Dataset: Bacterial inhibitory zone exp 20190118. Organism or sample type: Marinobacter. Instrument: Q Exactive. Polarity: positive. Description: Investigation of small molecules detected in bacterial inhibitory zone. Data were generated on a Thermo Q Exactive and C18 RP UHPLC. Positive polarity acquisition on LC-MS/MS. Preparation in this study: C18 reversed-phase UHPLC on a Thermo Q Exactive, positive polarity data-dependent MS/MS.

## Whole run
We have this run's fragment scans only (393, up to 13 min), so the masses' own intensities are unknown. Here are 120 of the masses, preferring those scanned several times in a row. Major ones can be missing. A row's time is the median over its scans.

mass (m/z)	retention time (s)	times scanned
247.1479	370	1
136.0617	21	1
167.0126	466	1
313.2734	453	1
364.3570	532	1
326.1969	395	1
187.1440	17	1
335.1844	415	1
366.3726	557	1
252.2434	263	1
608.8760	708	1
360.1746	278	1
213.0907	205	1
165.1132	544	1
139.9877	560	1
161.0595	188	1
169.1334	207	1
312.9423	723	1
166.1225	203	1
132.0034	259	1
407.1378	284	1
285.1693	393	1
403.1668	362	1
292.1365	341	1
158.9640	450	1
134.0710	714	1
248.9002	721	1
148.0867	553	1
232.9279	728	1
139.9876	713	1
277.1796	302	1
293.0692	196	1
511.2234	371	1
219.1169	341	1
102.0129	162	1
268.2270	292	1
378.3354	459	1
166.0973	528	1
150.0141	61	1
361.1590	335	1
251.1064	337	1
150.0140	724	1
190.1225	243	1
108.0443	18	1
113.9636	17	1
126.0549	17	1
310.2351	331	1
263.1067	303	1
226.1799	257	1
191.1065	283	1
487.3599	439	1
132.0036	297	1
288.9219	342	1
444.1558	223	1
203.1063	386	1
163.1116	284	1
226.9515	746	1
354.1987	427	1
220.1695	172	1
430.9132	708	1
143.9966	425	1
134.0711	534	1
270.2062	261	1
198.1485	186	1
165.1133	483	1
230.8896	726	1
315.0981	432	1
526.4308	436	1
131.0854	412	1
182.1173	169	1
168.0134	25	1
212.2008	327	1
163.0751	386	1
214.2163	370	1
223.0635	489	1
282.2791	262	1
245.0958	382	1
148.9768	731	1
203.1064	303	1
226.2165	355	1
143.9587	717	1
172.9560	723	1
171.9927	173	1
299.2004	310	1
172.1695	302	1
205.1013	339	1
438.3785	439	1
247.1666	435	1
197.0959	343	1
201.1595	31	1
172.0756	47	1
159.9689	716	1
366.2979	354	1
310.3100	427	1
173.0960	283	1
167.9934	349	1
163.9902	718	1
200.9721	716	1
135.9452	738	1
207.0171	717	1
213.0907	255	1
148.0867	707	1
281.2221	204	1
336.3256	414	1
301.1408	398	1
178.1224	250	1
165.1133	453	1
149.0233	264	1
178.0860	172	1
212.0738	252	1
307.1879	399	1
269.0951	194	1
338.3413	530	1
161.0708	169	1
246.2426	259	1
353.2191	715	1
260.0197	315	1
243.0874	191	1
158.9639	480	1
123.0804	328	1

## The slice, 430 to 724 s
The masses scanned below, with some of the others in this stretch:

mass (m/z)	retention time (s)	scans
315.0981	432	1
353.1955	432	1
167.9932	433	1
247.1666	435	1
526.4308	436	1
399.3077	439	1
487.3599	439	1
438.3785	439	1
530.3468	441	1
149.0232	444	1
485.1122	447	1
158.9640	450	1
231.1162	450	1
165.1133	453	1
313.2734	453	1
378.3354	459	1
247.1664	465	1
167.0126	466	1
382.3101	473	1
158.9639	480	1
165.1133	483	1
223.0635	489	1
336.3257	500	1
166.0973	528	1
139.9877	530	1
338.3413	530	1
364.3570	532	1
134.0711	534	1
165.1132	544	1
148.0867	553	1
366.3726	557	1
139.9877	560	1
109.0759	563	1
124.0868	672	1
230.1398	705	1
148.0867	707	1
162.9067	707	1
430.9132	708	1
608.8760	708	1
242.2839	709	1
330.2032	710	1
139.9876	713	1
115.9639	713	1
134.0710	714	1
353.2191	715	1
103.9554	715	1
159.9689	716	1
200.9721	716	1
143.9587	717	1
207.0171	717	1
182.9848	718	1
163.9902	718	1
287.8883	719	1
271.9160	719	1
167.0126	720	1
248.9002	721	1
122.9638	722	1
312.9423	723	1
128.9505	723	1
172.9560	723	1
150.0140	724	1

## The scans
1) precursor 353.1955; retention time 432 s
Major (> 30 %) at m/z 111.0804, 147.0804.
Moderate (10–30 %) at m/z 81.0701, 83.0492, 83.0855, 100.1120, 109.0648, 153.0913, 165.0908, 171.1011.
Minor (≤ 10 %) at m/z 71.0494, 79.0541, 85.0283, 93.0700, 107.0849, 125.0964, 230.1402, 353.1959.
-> Ion C19H29O6+, likely [M+H]+ of C19H28O6; structure open.

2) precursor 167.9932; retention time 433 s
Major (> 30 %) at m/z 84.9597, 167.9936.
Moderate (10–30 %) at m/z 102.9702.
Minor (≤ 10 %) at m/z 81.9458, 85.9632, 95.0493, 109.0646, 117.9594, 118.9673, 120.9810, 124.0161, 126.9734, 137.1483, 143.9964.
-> Likely inorganic or metal-containing ion.

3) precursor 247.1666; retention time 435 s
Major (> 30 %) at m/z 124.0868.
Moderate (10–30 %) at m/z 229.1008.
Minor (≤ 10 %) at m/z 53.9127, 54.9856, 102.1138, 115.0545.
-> Tentative composition C12H19N6+. This ion alone may not settle the call.

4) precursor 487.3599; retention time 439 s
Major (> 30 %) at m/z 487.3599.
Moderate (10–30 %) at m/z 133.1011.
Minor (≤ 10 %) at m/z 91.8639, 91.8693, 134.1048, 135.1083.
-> Ion formula C25H52NaO7+; adduct and structure open. This ion alone may not settle the call.

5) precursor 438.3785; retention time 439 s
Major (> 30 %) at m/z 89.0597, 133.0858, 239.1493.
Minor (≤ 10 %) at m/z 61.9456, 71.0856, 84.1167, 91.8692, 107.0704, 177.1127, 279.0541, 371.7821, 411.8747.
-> Peaks explained: 239.1493 C10H23O6+, 107.0704 C4H11O3+, 71.0856 C5H11+. Ion C23H52NO6+, likely [M+NH4]+ of C23H48O6; structure open. Likely class: Organooxygen compounds.
Structure candidates for C23H48O6 [M+NH4]+, most likely first:
  2-[2-[2-[2-(2-tridecoxyethoxy)ethoxy]ethoxy]ethoxy]ethanol, CCCCCCCCCCCCCOCCOCCOCCOCCOCCO, p=0.20
  CCCCCCCCCCCC(C)OCCOCCOCCOCCOCCO (in silico), p=0.11
  other, p=0.69

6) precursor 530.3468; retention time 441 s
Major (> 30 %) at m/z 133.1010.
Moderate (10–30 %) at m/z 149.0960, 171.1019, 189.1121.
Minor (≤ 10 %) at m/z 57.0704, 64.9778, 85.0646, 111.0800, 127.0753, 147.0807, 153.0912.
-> Fragment formulas: 171.1019 C9H15O3+, 149.0960 C10H13O+, 133.1010 C10H13+. Ion C31H48NO6+, likely [M+NH4]+ of C31H44O6; structure open. Likely class: Benzene and substituted derivatives.

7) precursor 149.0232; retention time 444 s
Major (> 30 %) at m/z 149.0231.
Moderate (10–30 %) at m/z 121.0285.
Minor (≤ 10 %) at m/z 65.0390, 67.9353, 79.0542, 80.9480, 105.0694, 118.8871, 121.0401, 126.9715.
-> Assigned product ions: 121.0285 C7H5O2+, 65.0390 C5H5+. Ion formula C8H5O3+; adduct and structure open.

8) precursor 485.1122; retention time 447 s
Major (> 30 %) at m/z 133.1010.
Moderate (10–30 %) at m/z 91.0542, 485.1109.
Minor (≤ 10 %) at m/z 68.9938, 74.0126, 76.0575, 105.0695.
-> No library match. Formula: undetermined. Small ions: 133.1010 C10H13+, 91.0542 C7H7+.

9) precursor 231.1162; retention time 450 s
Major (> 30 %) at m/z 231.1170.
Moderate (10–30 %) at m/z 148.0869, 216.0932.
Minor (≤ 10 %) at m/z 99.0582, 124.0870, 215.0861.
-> Ion formula C18H15+; adduct and structure open. This scan alone may not settle the call.

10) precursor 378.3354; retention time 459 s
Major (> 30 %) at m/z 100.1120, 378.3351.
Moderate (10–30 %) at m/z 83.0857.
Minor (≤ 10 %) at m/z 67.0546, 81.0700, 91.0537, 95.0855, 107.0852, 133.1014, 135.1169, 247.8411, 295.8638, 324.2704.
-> Peaks explained: 135.1169 C10H15+, 100.1120 C6H14N+, 95.0855 C7H11+, 91.0537 C7H7+, 83.0857 C6H11+, 67.0546 C5H7+. Ion C24H44NO2+, likely [M+H]+ of C24H43NO2; structure open.

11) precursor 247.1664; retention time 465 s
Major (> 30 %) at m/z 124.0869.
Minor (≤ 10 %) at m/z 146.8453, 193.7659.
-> Tentative composition C12H19N6+.

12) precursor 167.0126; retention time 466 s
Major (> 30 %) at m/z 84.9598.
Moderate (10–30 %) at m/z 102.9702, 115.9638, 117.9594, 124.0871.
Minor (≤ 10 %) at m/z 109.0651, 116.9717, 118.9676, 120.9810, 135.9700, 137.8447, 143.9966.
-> Likely inorganic or metal-containing ion.

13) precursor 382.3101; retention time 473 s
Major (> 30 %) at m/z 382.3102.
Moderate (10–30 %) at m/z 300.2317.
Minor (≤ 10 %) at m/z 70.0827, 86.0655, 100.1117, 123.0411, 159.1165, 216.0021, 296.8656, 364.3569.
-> Fragment formulas: 300.2317 C20H30NO+, 159.1165 C12H15+, 100.1117 C6H14N+. Tentative composition C26H40NO+.
Structure candidates for C26H39NO [M+H]+, most likely first:
  C=C1CC23CCC4C(C)(C(=O)NC5CCCCC5)CCCC4(C)C2=CCC1C3, p=0.14
  C=CC(=C)C(C)C=C1C(C)N(C(=CCC=CC)C(C)=CC)C(CC=O)C1(C)C, p=0.04
  other, p=0.82

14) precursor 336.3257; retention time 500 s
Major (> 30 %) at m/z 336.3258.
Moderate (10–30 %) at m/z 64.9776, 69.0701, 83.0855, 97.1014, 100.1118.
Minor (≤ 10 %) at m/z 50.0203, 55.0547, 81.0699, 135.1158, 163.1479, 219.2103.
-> Ion C22H42NO+, likely [M+H]+ of C22H41NO; structure open.

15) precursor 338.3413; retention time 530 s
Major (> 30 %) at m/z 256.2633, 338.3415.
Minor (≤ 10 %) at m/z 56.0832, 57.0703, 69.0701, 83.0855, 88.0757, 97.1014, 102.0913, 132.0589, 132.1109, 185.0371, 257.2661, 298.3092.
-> Assigned ions: 256.2633 C16H34NO+, 102.0913 C5H12NO+, 88.0757 C4H10NO+, 83.0855 C6H11+. Likely N-cyclohexylhexadecanamide, CCCCCCCCCCCCCCCC(=O)NC1CCCCC1 or a close isomer (C22H43NO, [M+H]+). Likely class: Fatty Acyls.

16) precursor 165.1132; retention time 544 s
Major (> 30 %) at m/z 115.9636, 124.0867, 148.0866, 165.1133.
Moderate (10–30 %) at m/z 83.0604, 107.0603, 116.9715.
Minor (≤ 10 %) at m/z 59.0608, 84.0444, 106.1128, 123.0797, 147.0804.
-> Fragments: 148.0866 C8H10N3+, 124.0867 C6H10N3+, 107.0603 C6H7N2+. Tentative composition C8H13N4+.

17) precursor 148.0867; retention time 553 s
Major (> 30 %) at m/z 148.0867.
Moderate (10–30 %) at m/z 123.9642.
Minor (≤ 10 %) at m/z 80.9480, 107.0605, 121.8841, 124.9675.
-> Tentative composition C8H10N3+.

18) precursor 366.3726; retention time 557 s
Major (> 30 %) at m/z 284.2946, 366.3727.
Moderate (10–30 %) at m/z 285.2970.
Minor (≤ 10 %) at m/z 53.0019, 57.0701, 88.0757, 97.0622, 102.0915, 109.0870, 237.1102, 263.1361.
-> Assigned ions: 284.2946 C18H38NO+, 102.0915 C5H12NO+, 88.0757 C4H10NO+, 57.0701 C4H9+. Likely N-cyclohexyloctadecanamide, CCCCCCCCCCCCCCCCCC(=O)NC1CCCCC1 or a close isomer (C24H47NO, [M+H]+).

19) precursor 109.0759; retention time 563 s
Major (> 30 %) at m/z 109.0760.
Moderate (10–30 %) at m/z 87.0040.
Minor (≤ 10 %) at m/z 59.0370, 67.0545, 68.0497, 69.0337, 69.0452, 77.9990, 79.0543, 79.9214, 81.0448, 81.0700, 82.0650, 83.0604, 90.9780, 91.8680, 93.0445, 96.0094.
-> Assigned ions: 82.0650 C5H8N+, 69.0452 C3H5N2+, 68.0497 C4H6N+, 67.0545 C5H7+. Ion C6H9N2+, likely [M+H]+ of C6H8N2; structure open.

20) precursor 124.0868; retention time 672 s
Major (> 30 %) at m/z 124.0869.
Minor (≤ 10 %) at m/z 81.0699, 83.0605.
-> Ion formula C6H10N3+; adduct and structure open. This scan alone may not settle the call.

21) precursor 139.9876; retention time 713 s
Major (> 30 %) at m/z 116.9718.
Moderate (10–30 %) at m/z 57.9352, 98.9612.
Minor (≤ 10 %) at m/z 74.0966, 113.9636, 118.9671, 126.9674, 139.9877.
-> Likely inorganic or metal-containing ion. This scan alone may not settle the call.

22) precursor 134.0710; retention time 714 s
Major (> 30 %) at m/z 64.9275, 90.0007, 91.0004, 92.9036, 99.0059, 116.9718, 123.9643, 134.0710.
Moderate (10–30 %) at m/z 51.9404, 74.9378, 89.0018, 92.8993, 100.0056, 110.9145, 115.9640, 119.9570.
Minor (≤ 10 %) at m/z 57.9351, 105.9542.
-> Ion formula C7H8N3+; adduct and structure open. This scan alone may not settle the call. Much of the strong signal is not assigned to this ion.

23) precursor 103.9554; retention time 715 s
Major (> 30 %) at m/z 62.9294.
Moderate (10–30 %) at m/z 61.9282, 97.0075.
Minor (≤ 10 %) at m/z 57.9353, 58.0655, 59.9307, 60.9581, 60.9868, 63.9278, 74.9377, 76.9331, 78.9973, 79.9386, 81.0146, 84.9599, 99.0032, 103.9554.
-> Likely inorganic or metal-containing ion.

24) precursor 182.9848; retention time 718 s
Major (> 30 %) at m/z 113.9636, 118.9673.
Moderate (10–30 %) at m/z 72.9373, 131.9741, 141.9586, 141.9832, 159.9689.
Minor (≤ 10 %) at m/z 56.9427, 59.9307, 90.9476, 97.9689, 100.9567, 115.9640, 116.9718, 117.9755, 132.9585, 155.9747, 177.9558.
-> Likely inorganic or metal-containing ion.

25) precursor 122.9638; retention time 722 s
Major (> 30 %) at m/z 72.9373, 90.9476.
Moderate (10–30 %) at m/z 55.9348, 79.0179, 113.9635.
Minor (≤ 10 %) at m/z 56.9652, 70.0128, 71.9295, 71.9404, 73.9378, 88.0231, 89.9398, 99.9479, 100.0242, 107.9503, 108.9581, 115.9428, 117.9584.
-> Likely inorganic or metal-containing ion.

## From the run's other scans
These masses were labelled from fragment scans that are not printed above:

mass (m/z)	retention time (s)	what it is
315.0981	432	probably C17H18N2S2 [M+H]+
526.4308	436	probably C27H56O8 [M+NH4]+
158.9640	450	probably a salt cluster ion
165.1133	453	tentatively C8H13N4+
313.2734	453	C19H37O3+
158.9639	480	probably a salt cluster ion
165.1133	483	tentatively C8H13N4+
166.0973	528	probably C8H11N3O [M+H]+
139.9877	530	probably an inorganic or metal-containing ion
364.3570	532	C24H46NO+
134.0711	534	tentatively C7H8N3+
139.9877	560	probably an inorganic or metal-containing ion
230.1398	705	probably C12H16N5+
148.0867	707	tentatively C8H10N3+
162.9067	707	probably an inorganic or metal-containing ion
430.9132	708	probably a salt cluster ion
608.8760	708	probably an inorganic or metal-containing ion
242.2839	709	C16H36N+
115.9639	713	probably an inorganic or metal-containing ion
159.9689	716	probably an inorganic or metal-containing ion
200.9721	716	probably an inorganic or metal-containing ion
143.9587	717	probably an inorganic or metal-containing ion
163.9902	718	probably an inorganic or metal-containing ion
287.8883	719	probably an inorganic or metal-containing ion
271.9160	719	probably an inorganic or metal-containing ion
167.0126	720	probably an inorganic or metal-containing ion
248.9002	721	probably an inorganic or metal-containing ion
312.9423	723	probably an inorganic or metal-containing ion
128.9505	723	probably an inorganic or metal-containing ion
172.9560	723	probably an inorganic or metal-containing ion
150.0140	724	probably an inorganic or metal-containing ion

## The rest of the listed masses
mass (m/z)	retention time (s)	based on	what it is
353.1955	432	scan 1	probably C19H28O6 [M+H]+
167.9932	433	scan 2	probably an inorganic or metal-containing ion
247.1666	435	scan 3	tentatively C12H19N6+
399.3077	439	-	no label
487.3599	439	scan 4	probably C25H52NaO7+
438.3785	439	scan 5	probably C23H48O6 [M+NH4]+
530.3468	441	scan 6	probably C31H44O6 [M+NH4]+
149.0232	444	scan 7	probably C8H5O3+
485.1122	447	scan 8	no label
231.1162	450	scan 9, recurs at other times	probably C18H15+ (perhaps background, or a peak's tail)
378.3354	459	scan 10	probably C24H43NO2 [M+H]+
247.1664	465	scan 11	tentatively C12H19N6+
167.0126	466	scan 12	probably an inorganic or metal-containing ion
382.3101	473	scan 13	tentatively C26H40NO+
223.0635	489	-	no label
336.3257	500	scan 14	probably C22H41NO [M+H]+
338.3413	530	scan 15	likely N-cyclohexylhexadecanamide or an isomer, C22H43NO [M+H]+, usually a lab contaminant
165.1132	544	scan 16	tentatively C8H13N4+
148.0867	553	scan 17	tentatively C8H10N3+
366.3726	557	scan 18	likely N-cyclohexyloctadecanamide or an isomer, C24H47NO [M+H]+, usually a lab contaminant
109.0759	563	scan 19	probably C6H8N2 [M+H]+
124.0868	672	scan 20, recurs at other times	probably C6H10N3+ (perhaps background, or a peak's tail)
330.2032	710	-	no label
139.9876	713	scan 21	probably an inorganic or metal-containing ion
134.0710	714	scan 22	probably C7H8N3+ (the spectrum may be mixed)
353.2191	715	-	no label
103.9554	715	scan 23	probably an inorganic or metal-containing ion
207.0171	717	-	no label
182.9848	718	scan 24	probably an inorganic or metal-containing ion
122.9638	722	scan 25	probably an inorganic or metal-containing ion